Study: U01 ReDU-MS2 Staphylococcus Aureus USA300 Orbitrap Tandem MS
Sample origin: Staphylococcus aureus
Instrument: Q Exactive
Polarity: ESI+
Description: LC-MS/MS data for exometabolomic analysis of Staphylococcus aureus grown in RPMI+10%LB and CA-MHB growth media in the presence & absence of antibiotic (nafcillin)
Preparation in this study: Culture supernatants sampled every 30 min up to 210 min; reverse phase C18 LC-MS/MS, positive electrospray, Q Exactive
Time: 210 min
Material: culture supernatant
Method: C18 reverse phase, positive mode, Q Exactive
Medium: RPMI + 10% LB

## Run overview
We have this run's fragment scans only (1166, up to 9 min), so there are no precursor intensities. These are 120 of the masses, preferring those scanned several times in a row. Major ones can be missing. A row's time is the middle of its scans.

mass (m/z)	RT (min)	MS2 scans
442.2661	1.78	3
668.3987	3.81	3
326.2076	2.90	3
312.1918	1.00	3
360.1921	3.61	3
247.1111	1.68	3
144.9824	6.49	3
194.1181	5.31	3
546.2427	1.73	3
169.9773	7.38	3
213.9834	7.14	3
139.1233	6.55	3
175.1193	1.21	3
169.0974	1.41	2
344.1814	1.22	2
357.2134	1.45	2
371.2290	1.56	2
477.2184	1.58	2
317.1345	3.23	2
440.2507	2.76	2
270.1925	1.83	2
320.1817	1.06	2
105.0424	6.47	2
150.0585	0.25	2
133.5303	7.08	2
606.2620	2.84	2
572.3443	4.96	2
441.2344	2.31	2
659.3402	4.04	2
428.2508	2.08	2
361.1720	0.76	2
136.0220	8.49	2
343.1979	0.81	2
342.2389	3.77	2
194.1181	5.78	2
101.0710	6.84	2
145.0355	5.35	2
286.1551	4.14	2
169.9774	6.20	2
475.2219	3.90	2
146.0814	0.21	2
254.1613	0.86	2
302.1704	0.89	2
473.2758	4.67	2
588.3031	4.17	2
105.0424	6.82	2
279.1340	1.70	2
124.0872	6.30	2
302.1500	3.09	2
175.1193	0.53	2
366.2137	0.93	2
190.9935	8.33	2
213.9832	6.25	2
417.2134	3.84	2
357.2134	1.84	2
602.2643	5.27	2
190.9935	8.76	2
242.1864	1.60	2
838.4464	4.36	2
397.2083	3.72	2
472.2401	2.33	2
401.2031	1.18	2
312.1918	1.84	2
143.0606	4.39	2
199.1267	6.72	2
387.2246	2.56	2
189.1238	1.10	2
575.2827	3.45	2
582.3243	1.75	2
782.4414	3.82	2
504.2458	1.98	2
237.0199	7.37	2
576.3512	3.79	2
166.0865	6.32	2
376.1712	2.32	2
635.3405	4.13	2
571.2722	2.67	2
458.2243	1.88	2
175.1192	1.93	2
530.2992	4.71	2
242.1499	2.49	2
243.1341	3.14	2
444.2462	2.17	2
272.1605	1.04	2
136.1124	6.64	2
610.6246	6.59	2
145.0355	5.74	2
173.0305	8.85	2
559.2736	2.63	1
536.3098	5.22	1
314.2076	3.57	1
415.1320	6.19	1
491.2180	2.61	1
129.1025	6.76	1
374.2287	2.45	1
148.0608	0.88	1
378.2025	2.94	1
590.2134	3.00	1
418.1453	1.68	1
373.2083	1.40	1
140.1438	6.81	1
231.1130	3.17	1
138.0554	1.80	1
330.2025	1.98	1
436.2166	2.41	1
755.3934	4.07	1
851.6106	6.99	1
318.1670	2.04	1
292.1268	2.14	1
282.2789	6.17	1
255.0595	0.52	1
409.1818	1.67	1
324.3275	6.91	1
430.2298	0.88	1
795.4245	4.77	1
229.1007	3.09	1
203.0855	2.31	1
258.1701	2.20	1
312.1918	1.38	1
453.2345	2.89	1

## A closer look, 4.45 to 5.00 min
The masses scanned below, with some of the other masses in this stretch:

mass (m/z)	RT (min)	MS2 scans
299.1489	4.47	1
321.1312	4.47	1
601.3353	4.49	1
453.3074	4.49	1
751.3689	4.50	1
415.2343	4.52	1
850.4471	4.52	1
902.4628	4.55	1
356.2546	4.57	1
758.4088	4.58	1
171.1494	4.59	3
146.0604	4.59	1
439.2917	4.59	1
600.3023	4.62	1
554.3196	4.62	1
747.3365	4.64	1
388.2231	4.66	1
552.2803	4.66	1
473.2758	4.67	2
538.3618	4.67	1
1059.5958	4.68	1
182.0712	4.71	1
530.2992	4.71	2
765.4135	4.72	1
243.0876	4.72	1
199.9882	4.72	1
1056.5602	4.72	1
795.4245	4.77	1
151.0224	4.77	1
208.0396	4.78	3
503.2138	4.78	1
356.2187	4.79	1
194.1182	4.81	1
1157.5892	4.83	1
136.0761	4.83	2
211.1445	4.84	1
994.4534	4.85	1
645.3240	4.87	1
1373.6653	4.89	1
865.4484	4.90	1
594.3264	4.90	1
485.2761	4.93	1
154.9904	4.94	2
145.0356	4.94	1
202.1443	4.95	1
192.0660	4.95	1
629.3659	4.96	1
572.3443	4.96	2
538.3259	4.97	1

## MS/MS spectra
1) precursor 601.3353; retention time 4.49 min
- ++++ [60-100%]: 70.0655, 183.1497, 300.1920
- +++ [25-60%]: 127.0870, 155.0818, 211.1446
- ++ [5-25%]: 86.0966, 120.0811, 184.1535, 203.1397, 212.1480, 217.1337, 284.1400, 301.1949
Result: The ion is C30H45N6O7+.
Annotated peaks:
- 70.0655 = C4H8N+
- 86.0966 = C5H12N+
- 120.0811 = C8H10N+
- 127.0870 = C6H11N2O+
- 155.0818 = C7H11N2O2+
- 183.1497 = C10H19N2O+
- 203.1397 = C9H19N2O3+
- 211.1446 = C11H19N2O2+
- 217.1337 = C13H17N2O+
- 284.1400 = C16H18N3O2+
- 300.1920 = C14H26N3O4+

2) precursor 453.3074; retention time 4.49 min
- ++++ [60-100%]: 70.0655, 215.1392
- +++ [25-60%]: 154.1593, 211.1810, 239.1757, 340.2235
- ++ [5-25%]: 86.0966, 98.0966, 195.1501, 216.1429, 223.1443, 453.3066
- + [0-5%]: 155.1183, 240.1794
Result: C23H41N4O5+; most likely C23H40N4O5 as [M+H]+. No structure assigned.
Annotated peaks:
- 70.0655 = C4H8N+
- 86.0966 = C5H12N+
- 98.0966 = C6H12N+
- 154.1593 = C10H20N+
- 195.1501 = C11H19N2O+
- 211.1810 = C12H23N2O+
- 215.1392 = C10H19N2O3+
- 223.1443 = C12H19N2O2+
- 239.1757 = C13H23N2O2+
- 340.2235 = C17H30N3O4+ loss of C6H11NO
- 453.3066 = C23H41N4O5+ (precursor)

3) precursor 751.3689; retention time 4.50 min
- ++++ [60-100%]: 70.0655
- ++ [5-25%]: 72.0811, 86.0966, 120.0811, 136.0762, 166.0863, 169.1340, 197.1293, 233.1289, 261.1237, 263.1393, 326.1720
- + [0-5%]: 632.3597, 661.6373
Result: [M+H]+ of C38H50N6O10; a weak lead is CC(C)C(NC(=O)C1CCCN1C(=O)C(N)Cc1ccc(O)cc1)C(=O)NC(CCC(=O)O)C(=O)N1CCCC1C(=O)NC(Cc1ccccc1)C(=O)O or something close to it. Likely class: Carboxylic acids and derivatives.
Annotated peaks:
- 70.0655 = C4H8N+
- 72.0811 = C4H10N+
- 86.0966 = C5H12N+
- 120.0811 = C8H10N+
- 136.0762 = C8H10NO+
- 166.0863 = C9H12NO2+
- 169.1340 = C9H17N2O+
- 197.1293 = C10H17N2O2+
- 233.1289 = C13H17N2O2+
- 261.1237 = C14H17N2O3+
- 263.1393 = C14H19N2O3+
- 326.1720 = C15H24N3O5+

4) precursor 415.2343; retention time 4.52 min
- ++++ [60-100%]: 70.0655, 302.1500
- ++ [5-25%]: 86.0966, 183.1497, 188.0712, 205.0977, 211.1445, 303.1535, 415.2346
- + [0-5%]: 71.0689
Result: C22H31N4O4+; most likely C22H30N4O4 as [M+H]+. No structure assigned. Likely class: Carboxylic acids and derivatives.
Annotated peaks:
- 70.0655 = C4H8N+
- 86.0966 = C5H12N+
- 183.1497 = C10H19N2O+
- 188.0712 = C11H10NO2+
- 205.0977 = C11H13N2O2+
- 211.1445 = C11H19N2O2+
- 302.1500 = C16H20N3O3+ loss of C6H11NO
- 415.2346 = C22H31N4O4+ (precursor)
Chance of each structure for C22H30N4O4 [M+H]+:
- CC(C)CC(N)C(=O)N1CCCC1C(=O)NC(Cc1c[nH]c2ccccc12)C(=O)O, p=17%
- CCC(C)C(N)C(=O)N1CCCC1C(=O)NC(Cc1c[nH]c2ccccc12)C(=O)O, p=6%
- other, p=77%

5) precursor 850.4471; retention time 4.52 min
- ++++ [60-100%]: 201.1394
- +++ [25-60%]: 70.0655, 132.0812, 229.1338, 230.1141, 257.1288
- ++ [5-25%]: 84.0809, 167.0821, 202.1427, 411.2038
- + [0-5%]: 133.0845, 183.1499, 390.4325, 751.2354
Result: Tentative composition C42H60N9O10+.
Annotated peaks:
- 70.0655 = C4H8N+
- 84.0809 = C5H10N+
- 132.0812 = C9H10N+
- 167.0821 = C8H11N2O2+
- 183.1499 = C10H19N2O+
- 201.1394 = C13H17N2+
- 229.1338 = C14H17N2O+
- 230.1141 = C9H16N3O4+
- 257.1288 = C15H17N2O2+

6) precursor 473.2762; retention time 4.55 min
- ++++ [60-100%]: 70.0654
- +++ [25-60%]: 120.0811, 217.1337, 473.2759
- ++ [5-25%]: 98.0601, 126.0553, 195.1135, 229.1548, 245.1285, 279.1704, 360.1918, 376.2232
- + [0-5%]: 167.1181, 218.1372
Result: C25H37N4O5+; most likely C25H36N4O5 as [M+H]+. No structure assigned.
Annotated peaks:
- 70.0654 = C4H8N+
- 98.0601 = C5H8NO+
- 120.0811 = C8H10N+
- 126.0553 = C6H8NO2+
- 167.1181 = C9H15N2O+
- 195.1135 = C10H15N2O2+
- 217.1337 = C13H17N2O+
- 229.1548 = C11H21N2O3+
- 245.1285 = C14H17N2O2+
- 279.1704 = C15H23N2O3+ loss of C10H14N2O2
- 360.1918 = C19H26N3O4+ loss of C6H11NO
- 376.2232 = C20H30N3O4+ loss of C5H7NO
- 473.2759 = C25H37N4O5+ (precursor)
Chance of each structure for C25H36N4O5 [M+H]+:
- CC(C)CC(NC(=O)C(Cc1ccccc1)NC(=O)C1CCCN1C(=O)C1CCCN1)C(=O)O (in silico), p=16%
- CCC(C)C(NC(=O)C(Cc1ccccc1)NC(=O)C1CCCN1C(=O)C1CCCN1)C(=O)O (in silico), p=7%
- other, p=77%

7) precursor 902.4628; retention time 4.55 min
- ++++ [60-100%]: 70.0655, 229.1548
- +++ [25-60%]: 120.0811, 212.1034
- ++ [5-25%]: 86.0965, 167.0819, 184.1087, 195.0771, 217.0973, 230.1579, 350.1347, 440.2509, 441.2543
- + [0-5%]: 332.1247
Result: [M+H]+ of C42H63N9O13; a weak lead is CCC(C)C(NC(=O)C1CCCN1C(=O)C(CC(N)=O)NC(=O)C1CCCN1C(=O)C(NC(=O)C(CC(=O)O)NC(=O)C(CO)NC(=O)C(N)Cc1ccccc1)C(C)CC)C(=O)O or something close to it. Likely class: Peptidomimetics.
Annotated peaks:
- 70.0655 = C4H8N+
- 86.0965 = C5H12N+
- 120.0811 = C8H10N+
- 167.0819 = C8H11N2O2+
- 184.1087 = C8H14N3O2+
- 195.0771 = C9H11N2O3+
- 212.1034 = C9H14N3O3+
- 217.0973 = C12H13N2O2+
- 229.1548 = C11H21N2O3+
- 350.1347 = C16H20N3O6+
Chance of each structure for C42H63N9O13 [M+H]+:
- CCC(C)C(NC(=O)C1CCCN1C(=O)C(CC(N)=O)NC(=O)C1CCCN1C(=O)C(NC(=O)C(CC(=O)O)NC(=O)C(CO)NC(=O)C(N)Cc1ccccc1)C(C)CC)C(=O)O, p=28%
- CCC(C)C(NC(=O)C(CC(=O)O)NC(=O)C(CO)NC(=O)C(N)Cc1ccccc1)C(=O)N1CCCC1C(=O)NC(CC(N)=O)C(=O)N1CCCC1C(=O)NC(CC(C)C)C(=O)O (in silico), p=3%
- other, p=69%

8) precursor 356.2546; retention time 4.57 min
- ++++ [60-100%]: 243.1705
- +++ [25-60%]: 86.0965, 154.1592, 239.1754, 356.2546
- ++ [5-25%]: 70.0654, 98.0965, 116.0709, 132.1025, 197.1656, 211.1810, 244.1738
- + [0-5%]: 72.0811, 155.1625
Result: C18H34N3O4+; most likely C18H33N3O4 as [M+H]+. No structure assigned. Likely class: Carboxylic acids and derivatives.
Annotated peaks:
- 70.0654 = C4H8N+
- 86.0965 = C5H12N+
- 98.0965 = C6H12N+
- 116.0709 = C5H10NO2+
- 132.1025 = C6H14NO2+
- 154.1592 = C10H20N+
- 197.1656 = C11H21N2O+ loss of C7H13NO3
- 211.1810 = C12H23N2O+ loss of C6H11NO3
- 239.1754 = C13H23N2O2+ loss of C5H11NO2
- 243.1705 = C12H23N2O3+ loss of C6H11NO
- 356.2546 = C18H34N3O4+ (precursor)

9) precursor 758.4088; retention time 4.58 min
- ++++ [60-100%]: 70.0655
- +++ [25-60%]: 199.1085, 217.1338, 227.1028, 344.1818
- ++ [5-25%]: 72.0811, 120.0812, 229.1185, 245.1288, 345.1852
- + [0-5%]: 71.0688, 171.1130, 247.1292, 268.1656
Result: The ion is C37H56N7O10+. Likely class: Carboxylic acids and derivatives.
Annotated peaks:
- 70.0655 = C4H8N+
- 72.0811 = C4H10N+
- 120.0812 = C8H10N+
- 171.1130 = C8H15N2O2+
- 199.1085 = C9H15N2O3+
- 217.1338 = C13H17N2O+
- 227.1028 = C10H15N2O4+
- 229.1185 = C10H17N2O4+
- 245.1288 = C14H17N2O2+
- 268.1656 = C13H22N3O3+
- 344.1818 = C15H26N3O6+

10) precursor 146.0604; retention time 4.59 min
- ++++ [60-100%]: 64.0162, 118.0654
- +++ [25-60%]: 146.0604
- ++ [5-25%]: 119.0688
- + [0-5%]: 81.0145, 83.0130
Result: The ion is C9H8NO+.

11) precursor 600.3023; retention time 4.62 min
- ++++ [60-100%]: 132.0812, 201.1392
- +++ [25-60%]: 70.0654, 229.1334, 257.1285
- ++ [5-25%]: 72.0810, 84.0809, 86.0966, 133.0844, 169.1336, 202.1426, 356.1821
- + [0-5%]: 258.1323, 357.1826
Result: C30H42N5O8+; most likely C30H41N5O8 as [M+H]+. No structure assigned.
Annotated peaks:
- 70.0654 = C4H8N+
- 72.0810 = C4H10N+
- 84.0809 = C5H10N+
- 86.0966 = C5H12N+
- 132.0812 = C9H10N+
- 169.1336 = C9H17N2O+
- 201.1392 = C13H17N2+
- 229.1334 = C14H17N2O+
- 257.1285 = C15H17N2O2+
- 356.1821 = C16H26N3O6+

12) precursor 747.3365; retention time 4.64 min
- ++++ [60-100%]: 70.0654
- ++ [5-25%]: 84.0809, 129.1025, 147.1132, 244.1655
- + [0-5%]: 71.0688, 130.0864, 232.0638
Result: Tentative composition C35H51N6O10S+.
Annotated peaks:
- 70.0654 = C4H8N+
- 84.0809 = C5H10N+
- 129.1025 = C6H13N2O+
- 130.0864 = C6H12NO2+
- 147.1132 = C6H15N2O2+
- 244.1655 = C11H22N3O3+

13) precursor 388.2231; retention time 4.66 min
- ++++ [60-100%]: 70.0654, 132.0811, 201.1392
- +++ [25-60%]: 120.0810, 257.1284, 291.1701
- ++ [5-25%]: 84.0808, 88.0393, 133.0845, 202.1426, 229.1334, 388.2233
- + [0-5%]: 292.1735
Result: Tentative composition C21H30N3O4+.
Annotated peaks:
- 70.0654 = C4H8N+
- 84.0808 = C5H10N+
- 88.0393 = C3H6NO2+
- 120.0810 = C8H10N+
- 132.0811 = C9H10N+
- 201.1392 = C13H17N2+ loss of C8H13NO4
- 229.1334 = C14H17N2O+ loss of C7H13NO3
- 257.1284 = C15H17N2O2+ loss of C6H13NO2
- 291.1701 = C16H23N2O3+ loss of C5H7NO
- 388.2233 = C21H30N3O4+ (precursor)

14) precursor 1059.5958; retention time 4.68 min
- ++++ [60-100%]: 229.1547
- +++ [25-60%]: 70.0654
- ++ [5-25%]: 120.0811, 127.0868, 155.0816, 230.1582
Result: By mass alone: 155.0816 C7H11N2O2+, 127.0868 C6H11N2O+, 120.0811 C8H10N+, 70.0654 C4H8N+.

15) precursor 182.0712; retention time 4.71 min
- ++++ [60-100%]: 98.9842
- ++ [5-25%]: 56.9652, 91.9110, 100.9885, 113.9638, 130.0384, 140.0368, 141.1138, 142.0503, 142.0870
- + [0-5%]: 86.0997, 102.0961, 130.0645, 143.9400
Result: Unknown.

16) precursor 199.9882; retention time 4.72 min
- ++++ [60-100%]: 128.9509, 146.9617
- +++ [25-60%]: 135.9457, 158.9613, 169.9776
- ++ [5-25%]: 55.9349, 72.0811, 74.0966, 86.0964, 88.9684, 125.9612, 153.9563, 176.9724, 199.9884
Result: Probably not a sample metabolite as such: iron adduct ion, FeC5H8N2O3+.

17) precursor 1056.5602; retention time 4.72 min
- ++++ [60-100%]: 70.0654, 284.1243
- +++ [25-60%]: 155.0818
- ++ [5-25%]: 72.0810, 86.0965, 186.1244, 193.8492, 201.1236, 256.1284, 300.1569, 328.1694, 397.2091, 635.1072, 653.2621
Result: By mass alone: 155.0818 C7H11N2O2+, 86.0965 C5H12N+, 72.0810 C4H10N+, 70.0654 C4H8N+.

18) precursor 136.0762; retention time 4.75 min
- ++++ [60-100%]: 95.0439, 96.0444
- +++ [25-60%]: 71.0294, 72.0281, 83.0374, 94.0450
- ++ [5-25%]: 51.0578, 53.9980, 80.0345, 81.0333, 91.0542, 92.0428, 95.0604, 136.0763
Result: The ion is C8H10NO+.

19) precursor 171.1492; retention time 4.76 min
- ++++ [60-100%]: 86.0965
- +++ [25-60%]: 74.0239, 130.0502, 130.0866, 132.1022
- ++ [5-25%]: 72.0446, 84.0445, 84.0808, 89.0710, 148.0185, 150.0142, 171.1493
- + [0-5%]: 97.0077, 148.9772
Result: Tentative composition C9H19N2O+. May be an in-source fragment. Some main peaks are unassigned, so the spectrum may be mixed.

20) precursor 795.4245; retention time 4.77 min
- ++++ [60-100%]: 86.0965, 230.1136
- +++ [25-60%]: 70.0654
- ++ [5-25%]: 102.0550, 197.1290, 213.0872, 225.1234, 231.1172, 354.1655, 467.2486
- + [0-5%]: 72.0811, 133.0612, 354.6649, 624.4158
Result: C36H59N8O12+; most likely C36H58N8O12 as [M+H]+. No structure assigned.
Annotated peaks:
- 70.0654 = C4H8N+
- 72.0811 = C4H10N+
- 86.0965 = C5H12N+
- 102.0550 = C4H8NO2+
- 133.0612 = C4H9N2O3+
- 197.1290 = C10H17N2O2+
- 213.0872 = C9H13N2O4+
- 225.1234 = C11H17N2O3+
- 230.1136 = C9H16N3O4+
- 467.2486 = C21H39O11+

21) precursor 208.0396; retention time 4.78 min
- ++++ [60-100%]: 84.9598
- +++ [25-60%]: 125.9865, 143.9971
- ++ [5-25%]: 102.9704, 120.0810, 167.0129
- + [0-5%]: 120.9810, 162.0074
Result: Probably not a sample metabolite as such: calcium adduct ion, CaC7H10N3O2+.

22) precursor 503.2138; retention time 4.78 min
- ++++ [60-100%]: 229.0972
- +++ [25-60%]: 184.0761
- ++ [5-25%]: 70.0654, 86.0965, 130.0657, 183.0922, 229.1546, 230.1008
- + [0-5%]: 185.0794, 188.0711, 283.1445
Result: By mass alone: 130.0657 C9H8N+, 86.0965 C5H12N+, 70.0654 C4H8N+. Formula candidates: C24H31N4O8+ 0.31.

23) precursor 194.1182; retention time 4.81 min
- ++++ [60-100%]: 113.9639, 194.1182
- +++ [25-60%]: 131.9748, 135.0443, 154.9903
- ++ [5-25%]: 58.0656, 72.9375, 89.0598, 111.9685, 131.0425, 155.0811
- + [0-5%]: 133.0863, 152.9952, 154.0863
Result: C11H16NO2+; most likely C11H15NO2 as [M+H]+. No structure assigned.

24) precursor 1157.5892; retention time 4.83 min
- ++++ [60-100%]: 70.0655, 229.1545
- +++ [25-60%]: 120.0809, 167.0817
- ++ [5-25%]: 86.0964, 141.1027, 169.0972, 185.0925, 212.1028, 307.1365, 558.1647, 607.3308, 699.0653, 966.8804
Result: Tentative composition C53H81N12O17+.
Annotated peaks:
- 70.0655 = C4H8N+
- 86.0964 = C5H12N+
- 120.0809 = C8H10N+
- 141.1027 = C7H13N2O+
- 167.0817 = C8H11N2O2+
- 169.0972 = C8H13N2O2+
- 185.0925 = C8H13N2O3+
- 212.1028 = C9H14N3O3+
- 229.1545 = C11H21N2O3+
- 307.1365 = C9H19N6O6+

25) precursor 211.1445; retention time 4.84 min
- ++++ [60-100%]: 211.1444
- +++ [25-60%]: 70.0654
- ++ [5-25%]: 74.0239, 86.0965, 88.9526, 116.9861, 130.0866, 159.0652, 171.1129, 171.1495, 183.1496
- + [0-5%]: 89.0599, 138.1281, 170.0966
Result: [M+H]+ of C11H18N2O2; a weak lead is Cyclo(proline-leucine), CC(C)CC1NC(=O)C2CCCN2C1=O or something close to it. Likely class: Carboxylic acids and derivatives.
Annotated peaks:
- 70.0654 = C4H8N+ loss of C7H11NO2
- 74.0239 = C2H4NO2+ loss of C9H15N
- 86.0965 = C5H12N+ loss of C6H7NO2
- 130.0866 = C6H12NO2+ loss of C5H7N
- 138.1281 = C9H16N+ loss of C2H3NO2
- 171.1129 = C8H15N2O2+ loss of C3H4
- 183.1496 = C10H19N2O+ loss of CO
- 211.1444 = C11H19N2O2+ (precursor)

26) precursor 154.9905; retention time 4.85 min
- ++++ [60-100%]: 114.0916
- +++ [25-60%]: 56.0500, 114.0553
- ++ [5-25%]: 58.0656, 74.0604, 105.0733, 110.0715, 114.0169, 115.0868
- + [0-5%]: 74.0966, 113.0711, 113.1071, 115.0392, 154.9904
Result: Unknown.

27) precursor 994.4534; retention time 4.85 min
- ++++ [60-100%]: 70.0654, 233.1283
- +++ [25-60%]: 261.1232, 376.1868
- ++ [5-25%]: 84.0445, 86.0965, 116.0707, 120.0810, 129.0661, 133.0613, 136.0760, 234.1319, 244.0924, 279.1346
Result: By mass alone: 136.0760 C8H10NO+, 129.0661 C5H9N2O2+, 120.0810 C8H10N+, 116.0707 C5H10NO2+, 86.0965 C5H12N+, 84.0445 C4H6NO+, 70.0654 C4H8N+.

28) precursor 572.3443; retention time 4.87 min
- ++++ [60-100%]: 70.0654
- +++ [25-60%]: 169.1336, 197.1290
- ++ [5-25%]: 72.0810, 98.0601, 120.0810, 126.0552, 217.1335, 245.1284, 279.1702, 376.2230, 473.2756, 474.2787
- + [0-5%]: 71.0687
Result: [M+H]+ of C30H45N5O6; a weak lead is CC(C)CC(NC(=O)C(Cc1ccccc1)NC(=O)C1CCCN1C(=O)C1CCCN1C(=O)C(N)C(C)C)C(=O)O or something close to it. Likely class: Polypeptides.
Annotated peaks:
- 70.0654 = C4H8N+
- 72.0810 = C4H10N+
- 98.0601 = C5H8NO+
- 120.0810 = C8H10N+
- 126.0552 = C6H8NO2+
- 169.1336 = C9H17N2O+
- 197.1290 = C10H17N2O2+
- 217.1335 = C13H17N2O+
- 245.1284 = C14H17N2O2+
- 279.1702 = C15H23N2O3+
- 376.2230 = C20H30N3O4+ loss of C10H16N2O2
- 473.2756 = C25H37N4O5+ loss of C5H9NO

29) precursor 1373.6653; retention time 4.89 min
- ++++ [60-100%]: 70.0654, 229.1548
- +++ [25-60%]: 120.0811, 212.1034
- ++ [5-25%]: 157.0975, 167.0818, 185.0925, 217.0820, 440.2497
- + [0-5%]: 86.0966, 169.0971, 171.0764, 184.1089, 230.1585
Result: By mass alone: 167.0818 C8H11N2O2+, 157.0975 C7H13N2O2+, 120.0811 C8H10N+, 70.0654 C4H8N+.

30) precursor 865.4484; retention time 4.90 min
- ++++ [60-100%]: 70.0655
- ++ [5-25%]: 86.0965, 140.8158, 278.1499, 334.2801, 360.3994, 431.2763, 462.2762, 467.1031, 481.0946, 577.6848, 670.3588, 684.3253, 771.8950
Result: By mass alone: 86.0965 C5H12N+, 70.0655 C4H8N+.

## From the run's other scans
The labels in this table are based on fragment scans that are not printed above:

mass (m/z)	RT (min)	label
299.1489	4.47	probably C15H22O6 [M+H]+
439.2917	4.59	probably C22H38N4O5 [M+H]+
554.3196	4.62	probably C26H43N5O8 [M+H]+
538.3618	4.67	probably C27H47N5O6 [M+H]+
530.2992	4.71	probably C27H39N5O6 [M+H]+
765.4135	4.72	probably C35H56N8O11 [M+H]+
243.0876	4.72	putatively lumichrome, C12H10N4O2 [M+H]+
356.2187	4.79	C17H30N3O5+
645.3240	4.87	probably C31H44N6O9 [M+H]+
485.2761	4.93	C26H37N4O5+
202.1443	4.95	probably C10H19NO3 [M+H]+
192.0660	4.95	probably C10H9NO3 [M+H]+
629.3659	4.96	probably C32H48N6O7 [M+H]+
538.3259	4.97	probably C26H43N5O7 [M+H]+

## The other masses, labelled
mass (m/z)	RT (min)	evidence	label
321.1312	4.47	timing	probably [M+Na]+ of the molecule that gives 299.1489 (C15H22O6)
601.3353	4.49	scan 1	C30H45N6O7+
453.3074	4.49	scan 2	probably C23H40N4O5 [M+H]+
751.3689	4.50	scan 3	tentatively CC(C)C(NC(=O)C1CCCN1C(=O)C(N)Cc1ccc(O)cc1)C(=O)NC(CCC(=O)O)C(=O)N1CCCC1C(=O)NC(Cc1ccccc1)C(=O)O or an isomer, C38H50N6O10 [M+H]+
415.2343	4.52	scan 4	probably C22H30N4O4 [M+H]+
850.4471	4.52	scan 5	tentatively C42H60N9O10+
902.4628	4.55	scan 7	tentatively CCC(C)C(NC(=O)C1CCCN1C(=O)C(CC(N)=O)NC(=O)C1CCCN1C(=O)C(NC(=O)C(CC(=O)O)NC(=O)C(CO)NC(=O)C(N)Cc1ccccc1)C(C)CC)C(=O)O or an isomer, C42H63N9O13 [M+H]+
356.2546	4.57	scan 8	probably C18H33N3O4 [M+H]+
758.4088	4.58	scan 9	C37H56N7O10+
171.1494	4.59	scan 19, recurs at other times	tentatively C9H19N2O+ (the spectrum may be mixed) (perhaps background, or a peak's tail)
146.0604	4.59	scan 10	probably C9H8NO+
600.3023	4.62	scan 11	probably C30H41N5O8 [M+H]+
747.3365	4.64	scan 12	tentatively C35H51N6O10S+
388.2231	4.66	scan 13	tentatively C21H30N3O4+
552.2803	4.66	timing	probably [M+Na]+ of the molecule that gives 530.2992 (C27H39N5O6)
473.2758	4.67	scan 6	probably C25H36N4O5 [M+H]+
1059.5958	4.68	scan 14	no label
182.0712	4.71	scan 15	no label
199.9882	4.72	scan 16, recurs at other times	probably an iron adduct ion (perhaps background, or a peak's tail)
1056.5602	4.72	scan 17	no label
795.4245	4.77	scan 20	probably C36H58N8O12 [M+H]+
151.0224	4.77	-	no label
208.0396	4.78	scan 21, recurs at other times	probably a calcium adduct ion (perhaps background, or a peak's tail)
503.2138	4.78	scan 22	no label
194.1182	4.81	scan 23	probably C11H15NO2 [M+H]+
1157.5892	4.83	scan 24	tentatively C53H81N12O17+
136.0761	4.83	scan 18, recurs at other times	probably C8H10NO+ (perhaps background, or a peak's tail)
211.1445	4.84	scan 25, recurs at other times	tentatively Cyclo(proline-leucine) or an isomer, C11H18N2O2 [M+H]+ (perhaps background, or a peak's tail)
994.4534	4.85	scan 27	no label
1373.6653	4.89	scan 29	no label
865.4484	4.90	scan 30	no label
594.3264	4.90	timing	probably [M+Na]+ of the molecule that gives 572.3443 (C30H45N5O6)
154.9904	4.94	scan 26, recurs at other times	no label (perhaps background, or a peak's tail)
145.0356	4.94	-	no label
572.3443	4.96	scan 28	tentatively CC(C)CC(NC(=O)C(Cc1ccccc1)NC(=O)C1CCCN1C(=O)C1CCCN1C(=O)C(N)C(C)C)C(=O)O or an isomer, C30H45N5O6 [M+H]+

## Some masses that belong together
- At 4.47 min, 2 masses probably come from one molecule, C15H22O6: 299.1489 [M+H]+ and 321.1312 [M+Na]+.
- At 4.71 min, 2 masses probably come from one molecule, C27H39N5O6: 530.2992 [M+H]+ and 552.2803 [M+Na]+.
- At 4.96 min, 2 masses probably come from one molecule, tentatively CC(C)CC(NC(=O)C(Cc1ccccc1)NC(=O)C1CCCN1C(=O)C1CCCN1C(=O)C(N)C(C)C)C(=O)O or an isomer (C30H45N5O6): 572.3443 [M+H]+ and 594.3264 [M+Na]+.